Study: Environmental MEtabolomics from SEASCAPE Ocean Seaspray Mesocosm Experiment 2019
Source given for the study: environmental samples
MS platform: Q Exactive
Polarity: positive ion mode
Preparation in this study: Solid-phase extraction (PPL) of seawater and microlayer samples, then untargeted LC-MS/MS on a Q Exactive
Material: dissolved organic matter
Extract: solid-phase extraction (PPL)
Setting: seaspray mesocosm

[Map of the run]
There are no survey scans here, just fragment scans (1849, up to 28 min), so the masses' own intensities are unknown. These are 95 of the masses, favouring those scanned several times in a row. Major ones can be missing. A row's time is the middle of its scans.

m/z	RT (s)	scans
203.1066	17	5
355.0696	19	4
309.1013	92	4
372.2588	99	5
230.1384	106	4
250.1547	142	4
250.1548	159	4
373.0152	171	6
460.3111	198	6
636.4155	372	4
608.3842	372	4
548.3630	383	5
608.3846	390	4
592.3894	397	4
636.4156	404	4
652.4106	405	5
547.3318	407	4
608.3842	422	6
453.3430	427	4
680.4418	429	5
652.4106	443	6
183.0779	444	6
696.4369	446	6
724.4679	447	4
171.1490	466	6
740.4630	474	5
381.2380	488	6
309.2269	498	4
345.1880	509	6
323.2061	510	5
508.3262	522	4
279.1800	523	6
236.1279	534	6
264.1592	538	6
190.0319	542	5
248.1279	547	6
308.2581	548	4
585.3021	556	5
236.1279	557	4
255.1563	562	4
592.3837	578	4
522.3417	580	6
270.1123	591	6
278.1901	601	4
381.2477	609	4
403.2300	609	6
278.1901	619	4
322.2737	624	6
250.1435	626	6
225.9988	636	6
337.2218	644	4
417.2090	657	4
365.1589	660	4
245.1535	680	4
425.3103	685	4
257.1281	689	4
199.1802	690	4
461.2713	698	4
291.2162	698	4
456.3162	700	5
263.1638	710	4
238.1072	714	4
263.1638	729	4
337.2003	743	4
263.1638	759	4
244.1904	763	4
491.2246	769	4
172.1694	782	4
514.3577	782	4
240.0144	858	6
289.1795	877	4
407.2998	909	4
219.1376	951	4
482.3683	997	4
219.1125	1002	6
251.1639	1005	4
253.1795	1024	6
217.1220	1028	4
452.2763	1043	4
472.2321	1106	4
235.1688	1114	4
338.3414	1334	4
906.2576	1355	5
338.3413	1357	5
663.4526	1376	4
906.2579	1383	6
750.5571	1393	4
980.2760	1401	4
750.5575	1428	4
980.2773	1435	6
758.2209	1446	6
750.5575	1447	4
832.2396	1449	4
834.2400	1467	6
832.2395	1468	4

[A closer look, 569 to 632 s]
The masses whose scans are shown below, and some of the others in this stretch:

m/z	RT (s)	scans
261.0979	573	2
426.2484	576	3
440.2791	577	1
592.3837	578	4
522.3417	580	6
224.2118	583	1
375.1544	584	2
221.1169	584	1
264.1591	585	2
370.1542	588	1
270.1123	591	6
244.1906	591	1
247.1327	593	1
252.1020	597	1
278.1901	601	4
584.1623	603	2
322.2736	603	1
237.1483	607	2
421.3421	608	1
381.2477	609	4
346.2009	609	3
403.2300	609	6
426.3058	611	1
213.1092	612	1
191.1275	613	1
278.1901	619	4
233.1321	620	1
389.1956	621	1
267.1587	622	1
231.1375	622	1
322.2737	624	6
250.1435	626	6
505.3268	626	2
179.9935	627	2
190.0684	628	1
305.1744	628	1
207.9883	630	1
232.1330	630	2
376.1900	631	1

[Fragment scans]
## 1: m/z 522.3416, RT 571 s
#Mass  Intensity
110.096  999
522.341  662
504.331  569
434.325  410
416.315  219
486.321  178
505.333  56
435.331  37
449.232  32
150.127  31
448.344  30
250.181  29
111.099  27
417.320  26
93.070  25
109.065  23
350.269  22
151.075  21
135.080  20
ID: Composition C29H48NO7+; not identified further. (p = 0.99).
Annotated peaks: m/z 110.096 C7H12N+; m/z 416.315 C26H42NO3+ (loss of C3H6O4); m/z 434.325 C26H44NO4+ (loss of C3H4O3); m/z 486.321 C29H44NO5+ (loss of 2 H2O); m/z 504.331 C29H46NO6+ (loss of H2O); m/z 522.341 precursor

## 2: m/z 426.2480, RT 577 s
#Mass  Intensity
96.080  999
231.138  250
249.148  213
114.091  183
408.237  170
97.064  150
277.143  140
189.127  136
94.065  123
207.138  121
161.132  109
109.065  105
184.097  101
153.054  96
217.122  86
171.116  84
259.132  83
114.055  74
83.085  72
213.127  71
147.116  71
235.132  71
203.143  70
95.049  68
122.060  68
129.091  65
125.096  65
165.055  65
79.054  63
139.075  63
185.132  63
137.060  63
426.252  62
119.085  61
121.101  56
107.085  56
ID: Composition C22H36NO7+; not identified further. (p = 0.93).
Annotated peaks: m/z 79.054 C6H7+; m/z 83.085 C6H11+; m/z 94.065 C6H8N+; m/z 95.049 C6H7O+; m/z 96.080 C6H10N+; m/z 97.064 C6H9O+; m/z 107.085 C8H11+; m/z 109.065 C7H9O+; m/z 114.055 C5H8NO2+; m/z 114.091 C6H12NO+; m/z 119.085 C9H11+; m/z 121.101 C9H13+; m/z 122.060 C7H8NO+; m/z 125.096 C8H13O+; m/z 129.091 C7H13O2+; m/z 137.060 C8H9O2+; m/z 139.075 C8H11O2+; m/z 147.116 C11H15+; m/z 153.054 C8H9O3+; m/z 161.132 C12H17+; m/z 165.055 C9H9O3+; m/z 171.116 C13H15+; m/z 184.097 C9H14NO3+; m/z 185.132 C14H17+; m/z 189.127 C13H17O+; m/z 203.143 C14H19O+; m/z 207.138 C13H19O2+; m/z 213.127 C15H17O+; m/z 217.122 C14H17O2+; m/z 231.138 C15H19O2+ (loss of C7H17NO5); m/z 235.132 C14H19O3+ (loss of C8H17NO4); m/z 249.148 C15H21O3+ (loss of C7H15NO4); m/z 277.143 C16H21O4+ (loss of C6H15NO3); m/z 408.237 C22H34NO6+ (loss of H2O); m/z 426.252 precursor

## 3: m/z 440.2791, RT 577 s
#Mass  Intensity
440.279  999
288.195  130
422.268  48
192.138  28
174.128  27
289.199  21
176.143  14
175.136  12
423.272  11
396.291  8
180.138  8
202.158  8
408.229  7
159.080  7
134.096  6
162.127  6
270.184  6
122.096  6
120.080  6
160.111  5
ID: Composition C27H38NO4+; not identified further. (p = 0.93).
Annotated peaks: m/z 120.080 C8H10N+; m/z 122.096 C8H12N+; m/z 134.096 C9H12N+; m/z 159.080 C11H11O+; m/z 162.127 C11H16N+; m/z 174.128 C12H16N+; m/z 176.143 C12H18N+; m/z 180.138 C11H18NO+; m/z 192.138 C12H18NO+; m/z 202.158 C14H20N+; m/z 270.184 C18H24NO+ (loss of C9H14O3); m/z 288.195 C18H26NO2+ (loss of C9H12O2); m/z 422.268 C27H36NO3+ (loss of H2O); m/z 440.279 precursor

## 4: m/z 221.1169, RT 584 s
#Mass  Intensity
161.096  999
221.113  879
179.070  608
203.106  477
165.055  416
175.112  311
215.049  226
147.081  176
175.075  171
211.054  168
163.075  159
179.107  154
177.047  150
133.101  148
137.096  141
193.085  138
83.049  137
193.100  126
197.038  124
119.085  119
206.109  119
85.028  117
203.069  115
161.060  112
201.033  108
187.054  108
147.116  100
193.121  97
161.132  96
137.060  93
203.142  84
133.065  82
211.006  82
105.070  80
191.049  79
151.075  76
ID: Composition C13H17O3+; not identified further. (p = 1.00).
Annotated peaks: m/z 83.049 C5H7O+ (loss of C8H10O2); m/z 85.028 C4H5O2+ (loss of C9H12O); m/z 105.070 C8H9+ (loss of C5H8O3); m/z 119.085 C9H11+ (loss of C4H6O3); m/z 133.065 C9H9O+ (loss of C4H8O2); m/z 133.101 C10H13+ (loss of C3H4O3); m/z 137.060 C8H9O2+ (loss of C5H8O); m/z 137.096 C9H13O+ (loss of C4H4O2); m/z 147.081 C10H11O+ (loss of C3H6O2); m/z 147.116 C11H15+ (loss of C2H2O3); m/z 151.075 C9H11O2+ (loss of C4H6O); m/z 161.060 C10H9O2+ (loss of C3H8O); m/z 161.096 C11H13O+ (loss of C2H4O2); m/z 163.075 C10H11O2+ (loss of C3H6O); m/z 165.055 C9H9O3+ (loss of C4H8); m/z 175.075 C11H11O2+ (loss of C2H6O); m/z 175.112 C12H15O+ (loss of CH2O2); m/z 179.070 C10H11O3+ (loss of C3H6); m/z 179.107 C11H15O2+ (loss of C2H2O); m/z 193.085 C11H13O3+ (loss of C2H4); m/z 193.121 C12H17O2+ (loss of CO); m/z 203.106 C13H15O2+ (loss of H2O)

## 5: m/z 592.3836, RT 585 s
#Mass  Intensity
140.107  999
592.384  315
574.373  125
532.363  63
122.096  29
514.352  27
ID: Composition C33H54NO8+; not identified further. (p = 0.91).
Annotated peaks: m/z 140.107 C8H14NO+; m/z 532.363 C31H50NO6+ (loss of C2H4O2); m/z 574.373 C33H52NO7+ (loss of H2O); m/z 592.384 precursor

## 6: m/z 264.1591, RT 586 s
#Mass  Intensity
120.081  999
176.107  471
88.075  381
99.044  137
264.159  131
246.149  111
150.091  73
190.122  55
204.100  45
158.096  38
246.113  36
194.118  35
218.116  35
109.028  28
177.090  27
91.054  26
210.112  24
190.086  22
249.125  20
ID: Composition C15H22NO3+; not identified further. (p = 1.00). Class: Benzene and substituted derivatives.
Annotated peaks: m/z 88.075 C4H10NO+ (loss of C11H12O2); m/z 99.044 C5H7O2+ (loss of C10H15NO); m/z 120.081 C8H10N+ (loss of C7H12O3); m/z 150.091 C9H12NO+ (loss of C6H10O2); m/z 176.107 C11H14NO+ (loss of C4H8O2); m/z 190.122 C12H16NO+ (loss of C3H6O2); m/z 246.149 C15H20NO2+ (loss of H2O); m/z 264.159 precursor

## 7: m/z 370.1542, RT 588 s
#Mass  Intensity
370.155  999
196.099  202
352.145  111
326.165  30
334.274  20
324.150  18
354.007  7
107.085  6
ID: Tentatively CCc1c(-c2cccc3[nH]ccc23)[nH]c(C(=O)O)c1-c1ccc2cc[nH]c2c1 or a related isomer (C23H19N3O2, [M+H]+). (p = 0.52).
Annotated peaks: m/z 196.099 C13H12N2+•; m/z 326.165 C22H20N3+ (loss of CO2); m/z 352.145 C23H18N3O+ (loss of H2O); m/z 370.155 precursor

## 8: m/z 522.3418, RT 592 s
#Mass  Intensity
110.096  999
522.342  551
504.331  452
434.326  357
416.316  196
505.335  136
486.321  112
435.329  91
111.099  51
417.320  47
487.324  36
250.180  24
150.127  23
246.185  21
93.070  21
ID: Tentative composition C29H48NO7+. (p = 0.70).
Annotated peaks: m/z 110.096 C7H12N+; m/z 416.316 C26H42NO3+ (loss of C3H6O4); m/z 434.326 C26H44NO4+ (loss of C3H4O3); m/z 486.321 C29H44NO5+ (loss of 2 H2O); m/z 504.331 C29H46NO6+ (loss of H2O); m/z 522.342 precursor

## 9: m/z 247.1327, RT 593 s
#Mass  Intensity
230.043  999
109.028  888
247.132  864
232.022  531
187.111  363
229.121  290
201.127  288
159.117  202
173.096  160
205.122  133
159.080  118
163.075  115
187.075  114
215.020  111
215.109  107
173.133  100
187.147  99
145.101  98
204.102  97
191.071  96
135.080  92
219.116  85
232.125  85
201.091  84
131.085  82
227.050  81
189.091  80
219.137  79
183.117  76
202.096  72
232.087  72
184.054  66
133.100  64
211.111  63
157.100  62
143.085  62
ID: Composition C15H19O3+; not identified further. (p = 0.98).
Annotated peaks: m/z 109.028 C6H5O2+ (loss of C9H14O); m/z 131.085 C10H11+ (loss of C5H8O3); m/z 133.100 C10H13+ (loss of C5H6O3); m/z 135.080 C9H11O+ (loss of C6H8O2); m/z 143.085 C11H11+ (loss of C4H8O3); m/z 145.101 C11H13+ (loss of C4H6O3); m/z 157.100 C12H13+ (loss of C3H6O3); m/z 159.080 C11H11O+ (loss of C4H8O2); m/z 159.117 C12H15+ (loss of C3H4O3); m/z 163.075 C10H11O2+ (loss of C5H8O); m/z 173.096 C12H13O+ (loss of C3H6O2); m/z 173.133 C13H17+ (loss of C2H2O3); m/z 183.117 C14H15+ (loss of CH2O2 + H2O); m/z 187.075 C12H11O2+ (loss of C3H8O); m/z 187.111 C13H15O+ (loss of C2H4O2); m/z 189.091 C12H13O2+ (loss of C3H6O); m/z 201.091 C13H13O2+ (loss of C2H6O); m/z 201.127 C14H17O+ (loss of CH2O2); m/z 205.122 C13H17O2+ (loss of C2H2O); m/z 211.111 C15H15O+ (loss of 2 H2O); m/z 219.137 C14H19O2+ (loss of CO); m/z 229.121 C15H17O2+ (loss of H2O); m/z 247.132 precursor

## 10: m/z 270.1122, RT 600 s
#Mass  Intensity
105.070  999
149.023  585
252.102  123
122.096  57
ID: Likely formula C16H15NO3 ([M+H]+, ion C16H16NO3+). (p = 1.00). Class: Benzene and substituted derivatives.
Ranked candidates for C16H15NO3 [M+H]+: N-Phenethyl-phthalamic acid, O=C(O)c1ccccc1C(=O)NCCc1ccccc1, p=0.48; none of these, p=0.52
Annotated peaks: m/z 105.070 C8H9+ (loss of C8H7NO3); m/z 122.096 C8H12N+ (loss of C8H4O3); m/z 149.023 C8H5O3+ (loss of C8H11N); m/z 252.102 C16H14NO2+ (loss of H2O)

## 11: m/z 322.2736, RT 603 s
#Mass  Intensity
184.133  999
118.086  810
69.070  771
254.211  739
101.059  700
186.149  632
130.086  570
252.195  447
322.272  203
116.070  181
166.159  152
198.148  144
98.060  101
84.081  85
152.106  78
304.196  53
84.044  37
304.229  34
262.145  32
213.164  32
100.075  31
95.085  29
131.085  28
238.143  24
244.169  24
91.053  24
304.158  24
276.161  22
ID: Composition C20H36NO2+; not identified further. (p = 0.95).
Annotated peaks: m/z 69.070 C5H9+; m/z 84.081 C5H10N+; m/z 98.060 C5H8NO+; m/z 101.059 C5H9O2+; m/z 116.070 C5H10NO2+; m/z 118.086 C5H12NO2+; m/z 130.086 C6H12NO2+ (loss of C14H24); m/z 152.106 C9H14NO+ (loss of C11H22O); m/z 166.159 C11H20N+ (loss of C9H16O2); m/z 184.133 C10H18NO2+ (loss of C10H18); m/z 186.149 C10H20NO2+ (loss of C10H16); m/z 198.148 C11H20NO2+ (loss of C9H16); m/z 252.195 C15H26NO2+ (loss of C5H10); m/z 254.211 C15H28NO2+ (loss of C5H8); m/z 322.272 precursor

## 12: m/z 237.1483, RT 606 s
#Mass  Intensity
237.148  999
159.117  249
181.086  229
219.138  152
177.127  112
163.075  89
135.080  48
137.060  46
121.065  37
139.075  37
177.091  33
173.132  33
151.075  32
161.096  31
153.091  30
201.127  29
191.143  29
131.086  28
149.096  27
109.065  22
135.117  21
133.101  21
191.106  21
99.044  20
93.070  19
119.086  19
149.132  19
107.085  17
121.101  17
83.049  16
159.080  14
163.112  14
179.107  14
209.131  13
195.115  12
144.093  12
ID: Likely formula C14H20O3 ([M+H]+, ion C14H21O3+). (p = 0.89).
Annotated peaks: m/z 83.049 C5H7O+ (loss of C9H14O2); m/z 93.070 C7H9+ (loss of C7H12O3); m/z 99.044 C5H7O2+ (loss of C9H14O); m/z 107.085 C8H11+ (loss of C6H10O3); m/z 109.065 C7H9O+ (loss of C7H12O2); m/z 119.086 C9H11+ (loss of C5H10O3); m/z 121.065 C8H9O+ (loss of C6H12O2); m/z 121.101 C9H13+ (loss of C5H8O3); m/z 131.086 C10H11+ (loss of C4H10O3); m/z 133.101 C10H13+ (loss of C4H8O3); m/z 135.080 C9H11O+ (loss of C5H10O2); m/z 135.117 C10H15+ (loss of C4H6O3); m/z 137.060 C8H9O2+ (loss of C6H12O); m/z 139.075 C8H11O2+ (loss of C6H10O); m/z 149.096 C10H13O+ (loss of C4H8O2); m/z 149.132 C11H17+ (loss of C3H4O3); m/z 151.075 C9H11O2+ (loss of C5H10O); m/z 153.091 C9H13O2+ (loss of C5H8O); m/z 159.080 C11H11O+; m/z 159.117 C12H15+ (loss of C2H6O3); m/z 161.096 C11H13O+ (loss of C3H8O2); m/z 163.075 C10H11O2+ (loss of C4H10O); m/z 163.112 C11H15O+ (loss of C3H6O2); m/z 173.132 C13H17+ (loss of CH2O2 + H2O); m/z 177.091 C11H13O2+ (loss of C3H8O); m/z 177.127 C12H17O+ (loss of C2H4O2); m/z 179.107 C11H15O2+ (loss of C3H6O); m/z 181.086 C10H13O3+ (loss of C4H8); m/z 191.106 C12H15O2+ (loss of C2H6O); m/z 191.143 C13H19O+ (loss of CH2O2); m/z 201.127 C14H17O+ (loss of 2 H2O); m/z 219.138 C14H19O2+ (loss of H2O); m/z 237.148 precursor

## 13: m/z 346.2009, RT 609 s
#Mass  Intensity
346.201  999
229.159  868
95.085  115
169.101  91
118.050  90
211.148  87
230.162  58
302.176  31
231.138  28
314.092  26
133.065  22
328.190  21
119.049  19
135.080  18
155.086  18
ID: Composition C20H28NO4+; not identified further. (p = 1.00).
Annotated peaks: m/z 95.085 C7H11+; m/z 118.050 C4H8NO3+; m/z 169.101 C13H13+ (loss of C7H15NO4); m/z 211.148 C16H19+ (loss of C4H9NO4); m/z 229.159 C16H21O+ (loss of C4H7NO3); m/z 346.201 precursor

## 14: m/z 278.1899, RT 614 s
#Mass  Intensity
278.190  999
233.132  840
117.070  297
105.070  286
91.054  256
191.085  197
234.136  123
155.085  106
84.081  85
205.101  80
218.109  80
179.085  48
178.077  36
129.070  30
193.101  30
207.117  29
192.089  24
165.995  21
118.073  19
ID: Neutral formula C20H23N ([M+H]+); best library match Amitriptyline, SMILES c1cccc2c1C(=CCCN(C)C)c1ccccc1CC2. Belongs to Benzenoids > Dibenzocycloheptenes.
Annotated peaks: m/z 84.081 C5H10N+ (loss of C15H14); m/z 91.054 C7H7+ benzyl/tropylium; m/z 105.070 C8H9+ (loss of C12H15N); m/z 117.070 C9H9+ (loss of C11H15N); m/z 129.070 C10H9+ (loss of C10H15N); m/z 155.085 C12H11+ (loss of C8H13N); m/z 179.085 C14H11+ (loss of C6H13N); m/z 191.085 C15H11+ (loss of C5H13N); m/z 193.101 C15H13+ (loss of C5H11N); m/z 205.101 C16H13+ from *C=C1c2ccccc2CCc2ccccc21; m/z 207.117 C16H15+ from *C=C1c2ccccc2CCc2ccccc21; m/z 233.132 C18H17+ (loss of C2H7N); m/z 278.190 precursor

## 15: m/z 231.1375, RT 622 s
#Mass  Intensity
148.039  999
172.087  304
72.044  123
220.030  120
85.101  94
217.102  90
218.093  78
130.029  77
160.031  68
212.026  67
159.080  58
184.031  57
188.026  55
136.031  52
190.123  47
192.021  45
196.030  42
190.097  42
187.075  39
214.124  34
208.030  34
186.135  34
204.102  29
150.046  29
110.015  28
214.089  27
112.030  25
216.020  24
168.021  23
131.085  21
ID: By mass alone: 172.087 C10H10N3+, 85.101 C6H13+.

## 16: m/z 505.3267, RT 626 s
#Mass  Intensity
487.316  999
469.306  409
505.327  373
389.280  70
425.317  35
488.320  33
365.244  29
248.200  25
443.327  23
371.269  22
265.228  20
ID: Likely formula C28H44N2O6 ([M+H]+, ion C28H45N2O6+). (p = 0.92).
Annotated peaks: m/z 389.280 C23H37N2O3+ (loss of C5H8O3); m/z 469.306 C28H41N2O4+ (loss of 2 H2O); m/z 487.316 C28H43N2O5+ (loss of H2O); m/z 505.327 precursor

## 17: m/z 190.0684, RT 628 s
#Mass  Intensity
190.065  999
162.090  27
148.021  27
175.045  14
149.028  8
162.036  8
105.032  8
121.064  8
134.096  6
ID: Precursor loses C2H4 to 162.036, C3H6 to 148.021.

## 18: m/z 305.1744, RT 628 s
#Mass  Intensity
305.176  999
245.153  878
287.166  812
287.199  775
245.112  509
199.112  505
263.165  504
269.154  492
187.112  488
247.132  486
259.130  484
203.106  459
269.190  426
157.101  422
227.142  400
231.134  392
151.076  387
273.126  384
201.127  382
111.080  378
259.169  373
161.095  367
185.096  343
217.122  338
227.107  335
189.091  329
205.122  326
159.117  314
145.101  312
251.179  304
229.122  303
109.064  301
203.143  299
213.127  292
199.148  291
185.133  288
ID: Composition C18H25O4+; not identified further. (p = 0.99).
Annotated peaks: m/z 109.064 C7H9O+ (loss of C11H16O3); m/z 111.080 C7H11O+ (loss of C11H14O3); m/z 145.101 C11H13+ (loss of C7H12O4); m/z 151.076 C9H11O2+ (loss of C9H14O2); m/z 157.101 C12H13+ (loss of C6H12O4); m/z 159.117 C12H15+ (loss of C6H10O4); m/z 161.095 C11H13O+ (loss of C7H12O3); m/z 185.096 C13H13O+ (loss of C5H12O3); m/z 185.133 C14H17+ (loss of C4H8O4); m/z 187.112 C13H15O+ (loss of C5H10O3); m/z 189.091 C12H13O2+ (loss of C6H12O2); m/z 199.112 C14H15O+ (loss of C4H10O3); m/z 199.148 C15H19+ (loss of C3H6O4); m/z 201.127 C14H17O+ (loss of C4H8O3); m/z 203.106 C13H15O2+ (loss of C5H10O2); m/z 203.143 C14H19O+ (loss of C4H6O3); m/z 205.122 C13H17O2+ (loss of C5H8O2); m/z 213.127 C15H17O+ (loss of C3H8O3); m/z 217.122 C14H17O2+ (loss of C4H8O2); m/z 227.142 C16H19O+ (loss of C2H6O3); m/z 229.122 C15H17O2+ (loss of C3H8O2); m/z 245.153 C16H21O2+ (loss of C2H4O2); m/z 247.132 C15H19O3+ (loss of C3H6O); m/z 259.169 C17H23O2+ (loss of CH2O2); m/z 305.176 precursor

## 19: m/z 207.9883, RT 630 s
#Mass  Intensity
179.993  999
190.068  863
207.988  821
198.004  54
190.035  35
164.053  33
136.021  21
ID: Likely 2-(1,3-benzothiazol-2-ylsulfanyl)acetic acid, O=C(O)CSc1nc2ccccc2s1 (C9H7NO2S2, [M+H-H2O]+). (p = 0.79). Class: Benzothiazoles.
Ranked candidates for C9H7NO2S2 [M+H-H2O]+: 2-(1,3-benzothiazol-2-ylsulfanyl)acetic acid, O=C(O)CSc1nc2ccccc2s1, p=0.79; none of these, p=0.21
Annotated peaks: m/z 179.993 C8H6NS2+ (loss of CO); m/z 207.988 precursor

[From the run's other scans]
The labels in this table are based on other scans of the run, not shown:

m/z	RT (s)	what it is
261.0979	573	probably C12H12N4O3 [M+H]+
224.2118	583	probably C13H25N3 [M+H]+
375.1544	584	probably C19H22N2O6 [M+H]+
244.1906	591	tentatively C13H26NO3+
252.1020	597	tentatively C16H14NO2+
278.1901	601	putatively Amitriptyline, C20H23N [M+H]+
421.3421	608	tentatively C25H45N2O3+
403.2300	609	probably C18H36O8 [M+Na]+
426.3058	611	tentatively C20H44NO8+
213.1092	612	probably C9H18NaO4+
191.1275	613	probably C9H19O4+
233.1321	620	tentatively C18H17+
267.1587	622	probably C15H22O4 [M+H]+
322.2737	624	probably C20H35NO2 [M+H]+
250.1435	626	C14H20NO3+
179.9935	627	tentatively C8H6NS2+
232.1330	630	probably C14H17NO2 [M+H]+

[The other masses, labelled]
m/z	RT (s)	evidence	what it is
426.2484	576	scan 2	C22H36NO7+
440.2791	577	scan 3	C27H38NO4+
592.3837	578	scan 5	C33H54NO8+
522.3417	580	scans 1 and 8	C29H48NO7+
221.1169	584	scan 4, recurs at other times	C13H17O3+ (perhaps background, or a peak's tail)
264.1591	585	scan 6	C15H22NO3+
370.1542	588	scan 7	tentatively CCc1c(-c2cccc3[nH]ccc23)[nH]c(C(=O)O)c1-c1ccc2cc[nH]c2c1 or an isomer, C23H19N3O2 [M+H]+
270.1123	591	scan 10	probably C16H15NO3 [M+H]+
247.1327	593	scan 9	C15H19O3+
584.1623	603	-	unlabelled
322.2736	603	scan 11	C20H36NO2+
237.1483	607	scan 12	probably C14H20O3 [M+H]+
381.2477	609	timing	probably [M+H]+ of the molecule that gives 403.2300 (C18H36O8)
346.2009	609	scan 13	C20H28NO4+
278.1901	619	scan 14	putatively Amitriptyline, C20H23N [M+H]+
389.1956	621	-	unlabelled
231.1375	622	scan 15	unlabelled
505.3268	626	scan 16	probably C28H44N2O6 [M+H]+
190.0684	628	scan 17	unlabelled
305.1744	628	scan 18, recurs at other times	C18H25O4+ (perhaps background, or a peak's tail)
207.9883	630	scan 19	likely 2-(1,3-benzothiazol-2-ylsulfanyl)acetic acid, C9H7NO2S2 [M+H-H2O]+, usually a lab contaminant
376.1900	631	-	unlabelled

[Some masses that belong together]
- At 609 s, 2 masses probably come from one molecule, C18H36O8: 403.2300 [M+Na]+ and 381.2477 [M+H]+.